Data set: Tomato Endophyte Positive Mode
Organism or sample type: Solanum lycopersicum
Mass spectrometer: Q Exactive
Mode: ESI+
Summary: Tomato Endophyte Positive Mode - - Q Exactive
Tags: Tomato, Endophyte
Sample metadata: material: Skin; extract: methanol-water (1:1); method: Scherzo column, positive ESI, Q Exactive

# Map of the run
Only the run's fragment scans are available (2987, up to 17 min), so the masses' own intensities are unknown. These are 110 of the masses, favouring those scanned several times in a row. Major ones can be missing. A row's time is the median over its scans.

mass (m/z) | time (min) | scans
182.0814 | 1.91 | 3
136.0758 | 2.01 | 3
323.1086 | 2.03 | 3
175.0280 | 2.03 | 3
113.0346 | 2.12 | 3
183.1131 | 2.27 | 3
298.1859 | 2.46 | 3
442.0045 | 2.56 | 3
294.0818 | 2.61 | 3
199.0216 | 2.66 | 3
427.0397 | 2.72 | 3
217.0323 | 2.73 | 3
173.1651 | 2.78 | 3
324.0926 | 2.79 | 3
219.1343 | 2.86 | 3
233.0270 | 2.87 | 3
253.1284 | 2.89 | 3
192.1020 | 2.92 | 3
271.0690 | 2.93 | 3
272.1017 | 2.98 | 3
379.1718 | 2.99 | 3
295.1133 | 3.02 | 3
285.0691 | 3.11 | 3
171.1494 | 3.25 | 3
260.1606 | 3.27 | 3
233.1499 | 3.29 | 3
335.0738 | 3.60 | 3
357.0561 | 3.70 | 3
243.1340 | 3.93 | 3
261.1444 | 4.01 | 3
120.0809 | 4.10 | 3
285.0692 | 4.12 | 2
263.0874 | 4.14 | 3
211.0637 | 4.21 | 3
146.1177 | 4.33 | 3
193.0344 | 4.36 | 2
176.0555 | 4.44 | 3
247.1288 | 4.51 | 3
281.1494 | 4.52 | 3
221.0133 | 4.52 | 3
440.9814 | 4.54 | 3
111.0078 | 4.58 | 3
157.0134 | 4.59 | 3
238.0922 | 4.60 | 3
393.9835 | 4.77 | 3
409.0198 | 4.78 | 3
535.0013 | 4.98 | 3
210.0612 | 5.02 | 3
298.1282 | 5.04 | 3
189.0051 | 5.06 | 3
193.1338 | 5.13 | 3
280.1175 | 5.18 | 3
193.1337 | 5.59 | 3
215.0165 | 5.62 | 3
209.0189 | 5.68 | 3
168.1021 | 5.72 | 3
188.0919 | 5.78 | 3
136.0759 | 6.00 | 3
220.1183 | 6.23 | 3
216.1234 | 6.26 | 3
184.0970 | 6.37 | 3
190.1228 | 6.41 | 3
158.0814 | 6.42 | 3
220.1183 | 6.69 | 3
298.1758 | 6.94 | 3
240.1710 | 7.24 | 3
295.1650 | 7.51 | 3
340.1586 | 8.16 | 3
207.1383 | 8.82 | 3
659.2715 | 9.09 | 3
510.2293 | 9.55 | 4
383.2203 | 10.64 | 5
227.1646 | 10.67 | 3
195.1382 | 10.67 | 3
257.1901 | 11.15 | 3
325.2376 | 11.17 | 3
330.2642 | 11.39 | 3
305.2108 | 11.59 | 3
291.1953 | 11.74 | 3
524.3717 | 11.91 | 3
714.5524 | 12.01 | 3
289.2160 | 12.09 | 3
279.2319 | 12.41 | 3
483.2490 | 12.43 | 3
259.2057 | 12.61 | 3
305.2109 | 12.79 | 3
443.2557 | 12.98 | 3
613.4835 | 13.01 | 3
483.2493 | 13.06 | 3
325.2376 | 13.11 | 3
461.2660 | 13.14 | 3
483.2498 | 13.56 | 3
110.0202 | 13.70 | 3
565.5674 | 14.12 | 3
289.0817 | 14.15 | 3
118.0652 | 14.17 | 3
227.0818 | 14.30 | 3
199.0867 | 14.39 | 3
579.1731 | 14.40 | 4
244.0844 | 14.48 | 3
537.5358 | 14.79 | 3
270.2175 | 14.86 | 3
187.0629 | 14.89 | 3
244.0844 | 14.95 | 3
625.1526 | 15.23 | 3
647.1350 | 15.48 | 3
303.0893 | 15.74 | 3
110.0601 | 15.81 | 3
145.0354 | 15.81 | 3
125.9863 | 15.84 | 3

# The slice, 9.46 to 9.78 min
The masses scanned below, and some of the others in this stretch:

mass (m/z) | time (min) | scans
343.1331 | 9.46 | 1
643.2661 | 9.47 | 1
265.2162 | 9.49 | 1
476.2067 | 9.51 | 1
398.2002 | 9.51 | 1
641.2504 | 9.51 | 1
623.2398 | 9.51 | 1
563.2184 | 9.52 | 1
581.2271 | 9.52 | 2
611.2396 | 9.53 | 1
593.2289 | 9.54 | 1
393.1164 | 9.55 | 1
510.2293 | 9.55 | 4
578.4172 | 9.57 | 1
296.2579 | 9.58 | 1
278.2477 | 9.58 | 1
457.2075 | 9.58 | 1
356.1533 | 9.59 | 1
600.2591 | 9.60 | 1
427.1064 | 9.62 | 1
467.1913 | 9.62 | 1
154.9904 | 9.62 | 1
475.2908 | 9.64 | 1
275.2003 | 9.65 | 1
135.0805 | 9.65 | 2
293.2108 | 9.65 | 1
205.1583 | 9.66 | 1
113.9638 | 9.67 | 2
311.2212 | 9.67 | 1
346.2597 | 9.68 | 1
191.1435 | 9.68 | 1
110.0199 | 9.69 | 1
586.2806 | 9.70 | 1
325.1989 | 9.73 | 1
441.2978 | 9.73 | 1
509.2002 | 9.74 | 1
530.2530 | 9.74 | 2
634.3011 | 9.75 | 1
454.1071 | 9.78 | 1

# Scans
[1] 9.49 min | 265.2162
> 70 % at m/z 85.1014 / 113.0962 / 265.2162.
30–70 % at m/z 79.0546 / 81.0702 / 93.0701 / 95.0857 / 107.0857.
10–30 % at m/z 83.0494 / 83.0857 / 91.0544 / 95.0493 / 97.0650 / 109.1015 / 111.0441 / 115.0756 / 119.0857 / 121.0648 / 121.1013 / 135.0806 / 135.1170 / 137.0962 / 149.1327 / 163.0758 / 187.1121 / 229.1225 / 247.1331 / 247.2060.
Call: The ion is C17H29O2+.
Annotated peaks: 265.2162 = precursor; 247.2060 = C17H27O+; 149.1327 = C11H17+; 137.0962 = C9H13O+; 135.1170 = C10H15+; 135.0806 = C9H11O+; 121.1013 = C9H13+; 121.0648 = C8H9O+; 119.0857 = C9H11+; 115.0756 = C6H11O2+; 113.0962 = C7H13O+; 111.0441 = C6H7O2+; 109.1015 = C8H13+; 107.0857 = C8H11+; 97.0650 = C6H9O+; 95.0857 = C7H11+; 95.0493 = C6H7O+; 93.0701 = C7H9+; 91.0544 = C7H7+; 85.1014 = C6H13+; 83.0857 = C6H11+; 83.0494 = C5H7O+; 81.0702 = C6H9+; 79.0546 = C6H7+

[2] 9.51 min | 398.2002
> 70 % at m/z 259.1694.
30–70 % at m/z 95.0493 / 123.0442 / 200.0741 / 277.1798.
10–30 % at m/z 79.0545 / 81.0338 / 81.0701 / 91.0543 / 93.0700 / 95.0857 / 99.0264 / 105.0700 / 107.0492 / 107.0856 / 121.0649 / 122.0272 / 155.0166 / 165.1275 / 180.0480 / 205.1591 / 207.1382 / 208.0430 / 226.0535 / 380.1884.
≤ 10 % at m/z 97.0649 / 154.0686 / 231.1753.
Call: Tentative composition C20H32NO5S+.
Annotated peaks: 380.1884 = C20H30NO4S+; 277.1798 = C17H25O3+; 259.1694 = C17H23O2+; 231.1753 = C16H23O+; 226.0535 = C10H12NO3S+; 208.0430 = C10H10NO2S+; 207.1382 = C13H19O2+; 205.1591 = C14H21O+; 200.0741 = C9H14NO2S+; 180.0480 = C9H10NOS+; 165.1275 = C11H17O+; 155.0166 = C7H7O2S+; 154.0686 = C8H12NS+; 123.0442 = C7H7O2+; 122.0272 = C3H8NO2S+; 121.0649 = C8H9O+; 107.0856 = C8H11+; 107.0492 = C7H7O+; 105.0700 = C8H9+; 99.0264 = C5H7S+; 97.0649 = C6H9O+; 95.0857 = C7H11+; 95.0493 = C6H7O+; 93.0700 = C7H9+; 91.0543 = C7H7+; 81.0701 = C6H9+; 81.0338 = C5H5O+; 79.0545 = C6H7+

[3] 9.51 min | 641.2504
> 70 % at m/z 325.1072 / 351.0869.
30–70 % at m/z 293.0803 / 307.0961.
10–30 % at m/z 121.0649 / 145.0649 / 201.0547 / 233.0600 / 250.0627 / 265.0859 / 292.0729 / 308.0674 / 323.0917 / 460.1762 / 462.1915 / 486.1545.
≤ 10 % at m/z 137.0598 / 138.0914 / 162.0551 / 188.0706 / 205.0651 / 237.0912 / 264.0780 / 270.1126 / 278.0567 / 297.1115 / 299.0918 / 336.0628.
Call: Likely formula C36H36N2O9 ([M+H]+, ion C36H37N2O9+).
Annotated peaks: 486.1545 = C28H24NO7+; 462.1915 = C27H28NO6+; 460.1762 = C27H26NO6+; 351.0869 = C20H15O6+; 325.1072 = C19H17O5+; 323.0917 = C19H15O5+; 308.0674 = C18H12O5+•; 307.0961 = C19H15O4+; 299.0918 = C17H15O5+; 297.1115 = C18H17O4+; 293.0803 = C18H13O4+; 292.0729 = C18H12O4+•; 270.1126 = C16H16NO3+; 265.0859 = C17H13O3+; 250.0627 = C16H10O3+•; 237.0912 = C16H13O2+; 233.0600 = C16H9O2+; 205.0651 = C15H9O+; 201.0547 = C12H9O3+; 188.0706 = C11H10NO2+; 162.0551 = C9H8NO2+; 145.0649 = C10H9O+; 138.0914 = C8H12NO+; 137.0598 = C8H9O2+; 121.0649 = C8H9O+
Structure candidates for C36H36N2O9 [M+H]+, most likely first: COc1cc(C2Oc3c(OC)cc(C=CC(=O)NCC(O)c4ccc(O)cc4)cc3C2C(=O)NCCc2ccc(O)cc2)ccc1O (in silico) (6%); COc1cc(C2Oc3c(OC)cc(C=CC(=O)NCCc4ccc(O)cc4)cc3C2C(=O)NCC(O)c2ccc(O)cc2)ccc1O (in silico) (6%); none of these (88%)

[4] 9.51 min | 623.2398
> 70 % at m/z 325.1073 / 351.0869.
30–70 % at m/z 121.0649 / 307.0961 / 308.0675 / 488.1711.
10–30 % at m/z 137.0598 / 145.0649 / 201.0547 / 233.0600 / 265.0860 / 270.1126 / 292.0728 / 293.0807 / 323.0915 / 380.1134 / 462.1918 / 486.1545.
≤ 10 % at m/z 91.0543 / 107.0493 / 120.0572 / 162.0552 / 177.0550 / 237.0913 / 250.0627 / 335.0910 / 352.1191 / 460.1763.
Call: Comes out with scan 3, and together they fit one molecule, C36H36N2O9, as [M+H]+ there and [M+H-H2O]+ here. The ion is then C36H35N2O8+.
Annotated peaks: 488.1711 = C28H26NO7+; 486.1545 = C28H24NO7+; 462.1918 = C27H28NO6+; 460.1763 = C27H26NO6+; 380.1134 = C21H18NO6+; 352.1191 = C20H18NO5+; 351.0869 = C20H15O6+; 335.0910 = C20H15O5+; 325.1073 = C19H17O5+; 323.0915 = C19H15O5+; 308.0675 = C18H12O5+•; 307.0961 = C19H15O4+; 293.0807 = C18H13O4+; 292.0728 = C18H12O4+•; 270.1126 = C16H16NO3+; 265.0860 = C17H13O3+; 237.0913 = C16H13O2+; 233.0600 = C16H9O2+; 201.0547 = C12H9O3+; 177.0550 = C10H9O3+; 162.0552 = C9H8NO2+; 145.0649 = C10H9O+; 137.0598 = C8H9O2+; 121.0649 = C8H9O+; 107.0493 = C7H7O+; 91.0543 = C7H7+

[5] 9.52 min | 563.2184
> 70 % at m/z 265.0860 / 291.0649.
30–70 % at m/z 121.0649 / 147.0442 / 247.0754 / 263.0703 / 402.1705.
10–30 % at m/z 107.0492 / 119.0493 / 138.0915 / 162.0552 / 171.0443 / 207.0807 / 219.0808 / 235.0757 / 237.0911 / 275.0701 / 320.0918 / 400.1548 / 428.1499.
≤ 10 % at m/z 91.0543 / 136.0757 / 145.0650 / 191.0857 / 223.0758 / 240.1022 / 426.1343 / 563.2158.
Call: Likely formula C34H30N2O6 ([M+H]+, ion C34H31N2O6+). Class: 2-arylbenzofuran flavonoids.
Annotated peaks: 563.2158 = precursor; 428.1499 = C26H22NO5+; 426.1343 = C26H20NO5+; 402.1705 = C25H24NO4+; 400.1548 = C25H22NO4+; 320.0918 = C19H14NO4+; 291.0649 = C18H11O4+; 275.0701 = C18H11O3+; 265.0860 = C17H13O3+; 263.0703 = C17H11O3+; 247.0754 = C17H11O2+; 240.1022 = C15H14NO2+; 237.0911 = C16H13O2+; 235.0757 = C16H11O2+; 223.0758 = C15H11O2+; 219.0808 = C16H11O+; 207.0807 = C15H11O+; 191.0857 = C15H11+; 171.0443 = C11H7O2+; 162.0552 = C9H8NO2+; 147.0442 = C9H7O2+; 145.0650 = C10H9O+; 138.0915 = C8H12NO+; 136.0757 = C8H10NO+; 121.0649 = C8H9O+; 119.0493 = C8H7O+; 107.0492 = C7H7O+; 91.0543 = C7H7+
Structure candidates for C34H30N2O6 [M+H]+, most likely first: O=C(C=Cc1ccc2c(c1)C(C(=O)NC=Cc1ccc(O)cc1)C(c1ccc(O)cc1)O2)NCCc1ccc(O)cc1 (in silico) (19%); none of these (81%)

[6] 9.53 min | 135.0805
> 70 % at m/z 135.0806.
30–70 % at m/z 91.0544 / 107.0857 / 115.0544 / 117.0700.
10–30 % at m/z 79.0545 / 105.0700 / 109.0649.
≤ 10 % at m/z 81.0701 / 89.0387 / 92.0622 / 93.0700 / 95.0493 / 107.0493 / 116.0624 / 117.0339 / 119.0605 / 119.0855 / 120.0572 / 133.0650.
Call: The ion is C9H11O+.
Annotated peaks: 135.0806 = precursor; 117.0700 = C9H9+; 109.0649 = C7H9O+; 107.0857 = C8H11+; 107.0493 = C7H7O+; 105.0700 = C8H9+; 95.0493 = C6H7O+; 93.0700 = C7H9+; 91.0544 = C7H7+; 79.0545 = C6H7+

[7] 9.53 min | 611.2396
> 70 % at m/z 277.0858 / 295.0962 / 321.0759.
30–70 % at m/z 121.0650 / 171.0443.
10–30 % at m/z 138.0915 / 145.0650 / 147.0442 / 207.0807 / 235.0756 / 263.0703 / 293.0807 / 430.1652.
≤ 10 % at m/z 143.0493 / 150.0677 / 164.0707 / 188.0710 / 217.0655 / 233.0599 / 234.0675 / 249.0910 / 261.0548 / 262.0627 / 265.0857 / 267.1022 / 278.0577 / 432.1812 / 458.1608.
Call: Likely formula C35H34N2O8 ([M+H]+, ion C35H35N2O8+). Class: 2-arylbenzofuran flavonoids.
Annotated peaks: 458.1608 = C27H24NO6+; 432.1812 = C26H26NO5+; 430.1652 = C26H24NO5+; 321.0759 = C19H13O5+; 295.0962 = C18H15O4+; 293.0807 = C18H13O4+; 277.0858 = C18H13O3+; 267.1022 = C17H15O3+; 265.0857 = C17H13O3+; 263.0703 = C17H11O3+; 261.0548 = C17H9O3+; 249.0910 = C17H13O2+; 235.0756 = C16H11O2+; 233.0599 = C16H9O2+; 217.0655 = C16H9O+; 207.0807 = C15H11O+; 188.0710 = C11H10NO2+; 171.0443 = C11H7O2+; 164.0707 = C9H10NO2+; 147.0442 = C9H7O2+; 145.0650 = C10H9O+; 143.0493 = C10H7O+; 138.0915 = C8H12NO+; 121.0650 = C8H9O+
Structure candidates for C35H34N2O8 [M+H]+, most likely first: COc1cc(C2Oc3ccc(C=CC(=O)NCCc4ccc(O)cc4)cc3C2C(=O)NCC(O)c2ccc(O)cc2)ccc1O (in silico) (6%); COc1cc(C2Oc3ccc(C=CC(=O)NCC(O)c4ccc(O)cc4)cc3C2C(=O)NCCc2ccc(O)cc2)ccc1O (in silico) (5%); none of these (89%)

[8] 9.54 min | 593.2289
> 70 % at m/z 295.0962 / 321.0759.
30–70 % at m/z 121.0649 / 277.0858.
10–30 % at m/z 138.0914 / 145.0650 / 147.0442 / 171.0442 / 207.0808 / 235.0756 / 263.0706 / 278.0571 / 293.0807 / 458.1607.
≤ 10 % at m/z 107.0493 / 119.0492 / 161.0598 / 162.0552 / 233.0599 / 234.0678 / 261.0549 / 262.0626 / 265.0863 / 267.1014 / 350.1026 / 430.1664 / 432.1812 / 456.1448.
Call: Comes out with scan 7, and the two masses fit one molecule, C35H34N2O8, as [M+H]+ there and [M+H-H2O]+ here. The ion is then C35H33N2O7+.
Annotated peaks: 458.1607 = C27H24NO6+; 456.1448 = C27H22NO6+; 432.1812 = C26H26NO5+; 430.1664 = C26H24NO5+; 350.1026 = C20H16NO5+; 321.0759 = C19H13O5+; 295.0962 = C18H15O4+; 293.0807 = C18H13O4+; 278.0571 = C17H10O4+•; 277.0858 = C18H13O3+; 267.1014 = C17H15O3+; 265.0863 = C17H13O3+; 263.0706 = C17H11O3+; 261.0549 = C17H9O3+; 235.0756 = C16H11O2+; 233.0599 = C16H9O2+; 207.0808 = C15H11O+; 171.0442 = C11H7O2+; 162.0552 = C9H8NO2+; 161.0598 = C10H9O2+; 147.0442 = C9H7O2+; 145.0650 = C10H9O+; 138.0914 = C8H12NO+; 121.0649 = C8H9O+; 119.0492 = C8H7O+; 107.0493 = C7H7O+

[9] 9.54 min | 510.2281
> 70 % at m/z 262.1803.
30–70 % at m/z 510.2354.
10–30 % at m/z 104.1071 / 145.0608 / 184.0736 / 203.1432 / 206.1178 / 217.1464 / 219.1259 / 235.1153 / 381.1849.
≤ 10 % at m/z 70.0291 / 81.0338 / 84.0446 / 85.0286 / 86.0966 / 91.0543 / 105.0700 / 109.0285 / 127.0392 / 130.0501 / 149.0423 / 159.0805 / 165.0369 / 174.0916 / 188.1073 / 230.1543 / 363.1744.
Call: Neutral losses: C5H7NO3 to 381.1849. Small ions: 145.0608 C5H9N2O3+, 130.0501 C5H8NO3+, 127.0392 C6H7O3+, 109.0285 C6H5O2+, 104.1071 C5H14NO+, 91.0543 C7H7+, 86.0966 C5H12N+, 85.0286 C4H5O2+, 81.0338 C5H5O+. Tentative formulas, best first: C24H36N3O7S+, score 0.09. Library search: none.

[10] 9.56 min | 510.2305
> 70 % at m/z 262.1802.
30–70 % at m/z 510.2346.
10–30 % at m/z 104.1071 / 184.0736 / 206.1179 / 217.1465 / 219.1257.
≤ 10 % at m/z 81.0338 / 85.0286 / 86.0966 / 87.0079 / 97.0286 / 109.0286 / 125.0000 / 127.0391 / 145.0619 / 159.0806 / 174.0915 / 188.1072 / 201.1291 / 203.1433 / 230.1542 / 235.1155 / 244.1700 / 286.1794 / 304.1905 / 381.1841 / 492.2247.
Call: Small ions: 127.0391 C6H7O3+, 109.0286 C6H5O2+, 104.1071 C5H14NO+, 86.0966 C5H12N+, 85.0286 C4H5O2+, 81.0338 C5H5O+. Tentative formulas, best first: C29H36NO5S+, score 0.49; C23H37NNaO10+, score 0.12. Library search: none.

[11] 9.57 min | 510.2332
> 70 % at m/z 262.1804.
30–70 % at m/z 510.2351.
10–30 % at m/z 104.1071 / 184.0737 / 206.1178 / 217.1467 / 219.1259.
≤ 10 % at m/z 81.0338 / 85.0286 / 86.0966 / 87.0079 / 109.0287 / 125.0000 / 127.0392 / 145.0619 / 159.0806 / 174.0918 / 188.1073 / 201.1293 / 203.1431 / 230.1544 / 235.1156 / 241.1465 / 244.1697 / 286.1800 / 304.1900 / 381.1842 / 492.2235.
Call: Small ions: 127.0392 C6H7O3+, 109.0287 C6H5O2+, 104.1071 C5H14NO+, 86.0966 C5H12N+, 85.0286 C4H5O2+, 81.0338 C5H5O+. Tentative formulas, best first: C23H37NNaO10+, score 0.09. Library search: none.

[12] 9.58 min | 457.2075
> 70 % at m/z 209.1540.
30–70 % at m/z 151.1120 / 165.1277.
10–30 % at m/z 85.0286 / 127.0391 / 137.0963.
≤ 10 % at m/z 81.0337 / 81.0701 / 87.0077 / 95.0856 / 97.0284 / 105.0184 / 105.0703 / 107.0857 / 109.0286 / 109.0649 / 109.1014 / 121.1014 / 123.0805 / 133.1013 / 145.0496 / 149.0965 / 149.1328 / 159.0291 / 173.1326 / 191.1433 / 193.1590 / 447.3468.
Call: Likely formula C22H32O10 ([M+H]+, ion C22H33O10+). Class: Fatty Acyls.
Annotated peaks: 209.1540 = C13H21O2+; 193.1590 = C13H21O+; 191.1433 = C13H19O+; 165.1277 = C11H17O+; 151.1120 = C10H15O+; 149.1328 = C11H17+; 149.0965 = C10H13O+; 137.0963 = C9H13O+; 133.1013 = C10H13+; 127.0391 = C6H7O3+; 121.1014 = C9H13+; 109.0649 = C7H9O+; 109.0286 = C6H5O2+; 107.0857 = C8H11+; 95.0856 = C7H11+; 85.0286 = C4H5O2+; 81.0701 = C6H9+; 81.0337 = C5H5O+
Structure candidates for C22H32O10 [M+H]+, most likely first: CC1=CC(=O)CC(C)(C)C1C=CC(C)OC1OC(COC(=O)CC(=O)O)C(O)C(O)C1O (in silico) (15%); none of these (85%)

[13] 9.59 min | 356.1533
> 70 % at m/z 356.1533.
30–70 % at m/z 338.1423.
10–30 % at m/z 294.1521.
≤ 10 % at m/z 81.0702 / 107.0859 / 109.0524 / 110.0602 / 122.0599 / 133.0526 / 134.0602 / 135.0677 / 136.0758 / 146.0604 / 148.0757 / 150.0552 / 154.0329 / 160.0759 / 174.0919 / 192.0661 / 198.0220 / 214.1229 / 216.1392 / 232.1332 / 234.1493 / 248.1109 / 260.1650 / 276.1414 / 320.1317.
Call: C17H26NO5S+ fits the precursor's mass; [M+H]+ of C17H25NO5S. Structure not assigned.
Annotated peaks: 356.1533 = precursor; 338.1423 = C17H24NO4S+; 320.1317 = C17H22NO3S+; 294.1521 = C16H24NO2S+; 216.1392 = C14H18NO+; 198.0220 = C8H8NO3S+; 150.0552 = C8H8NO2+; 146.0604 = C9H8NO+; 136.0758 = C8H10NO+; 134.0602 = C8H8NO+; 122.0599 = C7H8NO+; 110.0602 = C6H8NO+

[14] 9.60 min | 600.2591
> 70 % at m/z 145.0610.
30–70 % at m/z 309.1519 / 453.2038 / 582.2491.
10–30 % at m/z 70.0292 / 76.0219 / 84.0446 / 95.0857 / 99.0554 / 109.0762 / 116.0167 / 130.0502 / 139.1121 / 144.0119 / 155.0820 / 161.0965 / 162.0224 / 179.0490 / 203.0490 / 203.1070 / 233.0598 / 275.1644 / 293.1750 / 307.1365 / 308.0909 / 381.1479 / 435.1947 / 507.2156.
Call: Likely formula C27H41N3O10S ([M+H]+, ion C27H42N3O10S+).
Annotated peaks: 582.2491 = C27H40N3O9S+; 507.2156 = C25H35N2O7S+; 453.2038 = C25H29N2O6+; 435.1947 = C22H31N2O5S+; 381.1479 = C18H25N2O5S+; 309.1519 = C17H25O3S+; 307.1365 = C17H23O3S+; 293.1750 = C17H25O4+; 275.1644 = C17H23O3+; 203.1070 = C13H15O2+; 162.0224 = C5H8NO3S+; 161.0965 = C11H13O+; 155.0820 = C7H11N2O2+; 145.0610 = C5H9N2O3+; 144.0119 = C5H6NO2S+; 139.1121 = C9H15O+; 130.0502 = C5H8NO3+; 116.0167 = C4H6NOS+; 109.0762 = C6H9N2+; 99.0554 = C4H7N2O+; 95.0857 = C7H11+; 84.0446 = C4H6NO+; 76.0219 = C2H6NS+; 70.0292 = C3H4NO+

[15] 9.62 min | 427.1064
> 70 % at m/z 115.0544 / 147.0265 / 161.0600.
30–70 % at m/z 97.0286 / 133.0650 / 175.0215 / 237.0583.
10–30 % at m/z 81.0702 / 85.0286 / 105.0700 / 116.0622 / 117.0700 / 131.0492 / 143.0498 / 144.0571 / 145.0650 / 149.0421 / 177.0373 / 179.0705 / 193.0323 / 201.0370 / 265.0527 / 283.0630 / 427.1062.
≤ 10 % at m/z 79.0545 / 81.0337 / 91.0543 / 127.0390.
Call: The ion is best explained as C19H23O9S+.
Annotated peaks: 427.1062 = precursor; 283.0630 = C13H15O5S+; 265.0527 = C13H13O4S+; 237.0583 = C12H13O3S+; 201.0370 = C12H9OS+; 193.0323 = C10H9O2S+; 179.0705 = C10H11O3+; 177.0373 = C10H9OS+; 175.0215 = C10H7OS+; 161.0600 = C10H9O2+; 149.0421 = C9H9S+; 147.0265 = C9H7S+; 145.0650 = C10H9O+; 144.0571 = C10H8O+•; 143.0498 = C10H7O+; 133.0650 = C9H9O+; 131.0492 = C9H7O+; 127.0390 = C6H7O3+; 117.0700 = C9H9+; 116.0622 = C9H8+•; 115.0544 = C9H7+; 105.0700 = C8H9+; 97.0286 = C5H5O2+; 91.0543 = C7H7+; 85.0286 = C4H5O2+; 81.0702 = C6H9+; 81.0337 = C5H5O+; 79.0545 = C6H7+

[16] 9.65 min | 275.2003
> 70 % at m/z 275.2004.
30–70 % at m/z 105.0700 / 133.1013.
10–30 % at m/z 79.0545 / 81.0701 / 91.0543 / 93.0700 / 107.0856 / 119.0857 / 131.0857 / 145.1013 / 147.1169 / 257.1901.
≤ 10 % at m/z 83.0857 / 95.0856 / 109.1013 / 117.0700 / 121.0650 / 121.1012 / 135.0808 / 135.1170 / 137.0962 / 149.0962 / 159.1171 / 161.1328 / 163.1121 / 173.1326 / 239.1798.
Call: The ion is C18H27O2+. Class: Fatty Acyls.
Annotated peaks: 275.2004 = precursor; 257.1901 = C18H25O+; 239.1798 = C18H23+; 173.1326 = C13H17+; 163.1121 = C11H15O+; 161.1328 = C12H17+; 159.1171 = C12H15+; 149.0962 = C10H13O+; 147.1169 = C11H15+; 145.1013 = C11H13+; 137.0962 = C9H13O+; 135.1170 = C10H15+; 135.0808 = C9H11O+; 133.1013 = C10H13+; 131.0857 = C10H11+; 121.1012 = C9H13+; 121.0650 = C8H9O+; 119.0857 = C9H11+; 117.0700 = C9H9+; 109.1013 = C8H13+; 107.0856 = C8H11+; 105.0700 = C8H9+; 95.0856 = C7H11+; 93.0700 = C7H9+; 91.0543 = C7H7+; 83.0857 = C6H11+; 81.0701 = C6H9+; 79.0545 = C6H7+

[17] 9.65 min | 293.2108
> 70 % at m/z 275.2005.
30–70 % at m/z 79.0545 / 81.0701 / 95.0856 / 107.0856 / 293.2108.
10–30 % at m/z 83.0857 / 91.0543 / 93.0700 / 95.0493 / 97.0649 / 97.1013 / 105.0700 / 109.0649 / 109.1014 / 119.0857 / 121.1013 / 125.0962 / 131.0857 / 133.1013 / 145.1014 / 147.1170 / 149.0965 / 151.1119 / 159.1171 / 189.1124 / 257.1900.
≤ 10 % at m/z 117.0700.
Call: The ion is C18H29O3+. Class: Fatty Acyls.
Annotated peaks: 293.2108 = precursor; 275.2005 = C18H27O2+; 257.1900 = C18H25O+; 159.1171 = C12H15+; 151.1119 = C10H15O+; 149.0965 = C10H13O+; 147.1170 = C11H15+; 145.1014 = C11H13+; 133.1013 = C10H13+; 131.0857 = C10H11+; 125.0962 = C8H13O+; 121.1013 = C9H13+; 119.0857 = C9H11+; 117.0700 = C9H9+; 109.1014 = C8H13+; 109.0649 = C7H9O+; 107.0856 = C8H11+; 105.0700 = C8H9+; 97.1013 = C7H13+; 97.0649 = C6H9O+; 95.0856 = C7H11+; 95.0493 = C6H7O+; 93.0700 = C7H9+; 91.0543 = C7H7+; 83.0857 = C6H11+; 81.0701 = C6H9+; 79.0545 = C6H7+

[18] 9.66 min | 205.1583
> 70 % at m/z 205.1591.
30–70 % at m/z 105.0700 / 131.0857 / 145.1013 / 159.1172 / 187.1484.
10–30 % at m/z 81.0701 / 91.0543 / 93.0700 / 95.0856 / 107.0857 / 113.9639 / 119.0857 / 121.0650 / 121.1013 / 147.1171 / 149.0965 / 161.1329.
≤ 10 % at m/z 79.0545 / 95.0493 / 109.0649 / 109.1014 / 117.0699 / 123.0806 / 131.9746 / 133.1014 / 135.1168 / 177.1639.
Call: The ion is C14H21O+.
Annotated peaks: 205.1591 = precursor; 187.1484 = C14H19+; 177.1639 = C13H21+; 161.1329 = C12H17+; 159.1172 = C12H15+; 149.0965 = C10H13O+; 147.1171 = C11H15+; 145.1013 = C11H13+; 135.1168 = C10H15+; 133.1014 = C10H13+; 131.0857 = C10H11+; 123.0806 = C8H11O+; 121.1013 = C9H13+; 121.0650 = C8H9O+; 119.0857 = C9H11+; 117.0699 = C9H9+; 109.1014 = C8H13+; 109.0649 = C7H9O+; 107.0857 = C8H11+; 105.0700 = C8H9+; 95.0856 = C7H11+; 95.0493 = C6H7O+; 93.0700 = C7H9+; 91.0543 = C7H7+; 81.0701 = C6H9+; 79.0545 = C6H7+

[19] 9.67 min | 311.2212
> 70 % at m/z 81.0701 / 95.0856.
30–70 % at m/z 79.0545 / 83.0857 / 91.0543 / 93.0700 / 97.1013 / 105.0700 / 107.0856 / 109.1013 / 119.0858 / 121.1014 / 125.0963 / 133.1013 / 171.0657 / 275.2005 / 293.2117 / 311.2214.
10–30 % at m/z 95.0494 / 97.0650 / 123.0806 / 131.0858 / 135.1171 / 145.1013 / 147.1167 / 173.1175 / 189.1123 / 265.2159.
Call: The ion is C18H31O4+. Class: Fatty Acyls.
Annotated peaks: 311.2214 = precursor; 293.2117 = C18H29O3+; 275.2005 = C18H27O2+; 265.2159 = C17H29O2+; 189.1123 = C9H17O4+; 173.1175 = C9H17O3+; 171.0657 = C8H11O4+; 147.1167 = C11H15+; 145.1013 = C11H13+; 135.1171 = C10H15+; 133.1013 = C10H13+; 131.0858 = C10H11+; 125.0963 = C8H13O+; 123.0806 = C8H11O+; 121.1014 = C9H13+; 119.0858 = C9H11+; 109.1013 = C8H13+; 107.0856 = C8H11+; 105.0700 = C8H9+; 97.1013 = C7H13+; 97.0650 = C6H9O+; 95.0856 = C7H11+; 95.0494 = C6H7O+; 93.0700 = C7H9+; 91.0543 = C7H7+; 83.0857 = C6H11+; 81.0701 = C6H9+; 79.0545 = C6H7+

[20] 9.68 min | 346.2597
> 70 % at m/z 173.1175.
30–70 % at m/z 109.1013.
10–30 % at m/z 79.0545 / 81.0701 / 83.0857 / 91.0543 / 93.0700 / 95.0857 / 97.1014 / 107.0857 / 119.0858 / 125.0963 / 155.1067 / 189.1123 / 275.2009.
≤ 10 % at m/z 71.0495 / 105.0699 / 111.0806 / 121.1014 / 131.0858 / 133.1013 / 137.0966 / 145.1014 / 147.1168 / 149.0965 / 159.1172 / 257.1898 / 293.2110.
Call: Likely formula C18H32O5 ([M+NH4]+, ion C18H36NO5+). Class: Fatty Acyls.
Annotated peaks: 275.2009 = C18H27O2+; 257.1898 = C18H25O+; 189.1123 = C9H17O4+; 173.1175 = C9H17O3+; 159.1172 = C12H15+; 155.1067 = C9H15O2+; 149.0965 = C10H13O+; 147.1168 = C11H15+; 137.0966 = C9H13O+; 133.1013 = C10H13+; 131.0858 = C10H11+; 125.0963 = C8H13O+; 121.1014 = C9H13+; 119.0858 = C9H11+; 109.1013 = C8H13+; 107.0857 = C8H11+; 105.0699 = C8H9+; 97.1014 = C7H13+; 95.0857 = C7H11+; 93.0700 = C7H9+; 91.0543 = C7H7+; 83.0857 = C6H11+; 81.0701 = C6H9+; 79.0545 = C6H7+

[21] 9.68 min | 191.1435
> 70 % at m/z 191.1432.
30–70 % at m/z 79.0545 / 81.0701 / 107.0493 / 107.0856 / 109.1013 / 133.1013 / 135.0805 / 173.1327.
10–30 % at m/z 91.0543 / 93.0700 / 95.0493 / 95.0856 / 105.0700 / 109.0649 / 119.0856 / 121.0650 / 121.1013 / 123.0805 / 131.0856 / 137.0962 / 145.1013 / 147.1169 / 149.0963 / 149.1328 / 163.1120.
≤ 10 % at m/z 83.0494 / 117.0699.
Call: The ion is C13H19O+.
Annotated peaks: 191.1432 = precursor; 173.1327 = C13H17+; 163.1120 = C11H15O+; 149.1328 = C11H17+; 149.0963 = C10H13O+; 147.1169 = C11H15+; 145.1013 = C11H13+; 137.0962 = C9H13O+; 135.0805 = C9H11O+; 133.1013 = C10H13+; 131.0856 = C10H11+; 123.0805 = C8H11O+; 121.1013 = C9H13+; 121.0650 = C8H9O+; 119.0856 = C9H11+; 117.0699 = C9H9+; 109.1013 = C8H13+; 109.0649 = C7H9O+; 107.0856 = C8H11+; 107.0493 = C7H7O+; 105.0700 = C8H9+; 95.0856 = C7H11+; 95.0493 = C6H7O+; 93.0700 = C7H9+; 91.0543 = C7H7+; 83.0494 = C5H7O+; 81.0701 = C6H9+; 79.0545 = C6H7+

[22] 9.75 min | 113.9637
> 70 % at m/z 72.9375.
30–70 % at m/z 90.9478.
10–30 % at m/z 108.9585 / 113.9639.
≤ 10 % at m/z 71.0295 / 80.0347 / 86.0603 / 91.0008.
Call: Probably not a sample metabolite as such: iron adduct ion, FeC2H4NO+.

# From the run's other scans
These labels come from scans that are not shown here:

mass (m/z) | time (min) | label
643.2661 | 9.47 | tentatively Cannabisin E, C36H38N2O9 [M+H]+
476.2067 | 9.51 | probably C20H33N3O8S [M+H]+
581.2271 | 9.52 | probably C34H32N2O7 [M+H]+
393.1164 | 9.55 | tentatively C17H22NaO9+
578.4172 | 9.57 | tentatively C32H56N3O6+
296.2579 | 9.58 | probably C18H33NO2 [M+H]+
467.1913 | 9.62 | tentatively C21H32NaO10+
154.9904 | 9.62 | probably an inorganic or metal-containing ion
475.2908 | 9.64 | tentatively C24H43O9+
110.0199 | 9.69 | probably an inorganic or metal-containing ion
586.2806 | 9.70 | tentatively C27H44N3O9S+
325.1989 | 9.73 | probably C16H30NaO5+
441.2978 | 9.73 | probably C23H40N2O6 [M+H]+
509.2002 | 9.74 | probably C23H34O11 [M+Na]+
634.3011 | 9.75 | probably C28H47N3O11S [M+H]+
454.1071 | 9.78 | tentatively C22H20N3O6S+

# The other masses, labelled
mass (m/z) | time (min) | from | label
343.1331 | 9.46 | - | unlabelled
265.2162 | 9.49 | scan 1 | C17H29O2+
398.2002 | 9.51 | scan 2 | tentatively C20H32NO5S+
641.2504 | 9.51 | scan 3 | probably C36H36N2O9 [M+H]+
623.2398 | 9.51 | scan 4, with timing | probably [M+H-H2O]+ of the molecule that gives 641.2504 (C36H36N2O9)
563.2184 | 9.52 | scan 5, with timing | probably [M+H-H2O]+ of the molecule that gives 581.2271 (C34H32N2O7)
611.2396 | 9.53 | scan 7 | probably C35H34N2O8 [M+H]+
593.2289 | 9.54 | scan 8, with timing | probably [M+H-H2O]+ of the molecule that gives 611.2396 (C35H34N2O8)
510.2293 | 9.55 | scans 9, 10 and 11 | unlabelled
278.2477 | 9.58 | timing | probably [M+H-H2O]+ of the molecule that gives 296.2579 (C18H33NO2)
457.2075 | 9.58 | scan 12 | probably C22H32O10 [M+H]+
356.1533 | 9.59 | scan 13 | probably C17H25NO5S [M+H]+
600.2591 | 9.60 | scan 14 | probably C27H41N3O10S [M+H]+
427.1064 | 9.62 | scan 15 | C19H23O9S+
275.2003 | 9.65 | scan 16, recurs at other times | C18H27O2+ (perhaps background, or a peak's tail)
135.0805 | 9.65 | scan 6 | C9H11O+
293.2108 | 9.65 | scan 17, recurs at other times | C18H29O3+ (perhaps background, or a peak's tail)
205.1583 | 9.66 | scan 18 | C14H21O+
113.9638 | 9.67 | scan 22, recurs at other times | probably an iron adduct ion (perhaps background, or a peak's tail)
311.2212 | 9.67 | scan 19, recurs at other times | C18H31O4+ (perhaps background, or a peak's tail)
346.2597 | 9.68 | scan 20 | probably C18H32O5 [M+NH4]+
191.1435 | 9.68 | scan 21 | C13H19O+
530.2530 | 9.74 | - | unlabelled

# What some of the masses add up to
- At 9.51 min, 2 masses probably come from one molecule, C36H36N2O9: 641.2504 [M+H]+ and 623.2398 [M+H-H2O]+.
- At 9.52 min, 2 masses probably come from one molecule, C34H32N2O7: 581.2271 [M+H]+ and 563.2184 [M+H-H2O]+.
- At 9.53 min, 2 masses probably come from one molecule, C35H34N2O8: 611.2396 [M+H]+ and 593.2289 [M+H-H2O]+.
- At 9.58 min, 2 masses probably come from one molecule, C18H33NO2: 296.2579 [M+H]+ and 278.2477 [M+H-H2O]+.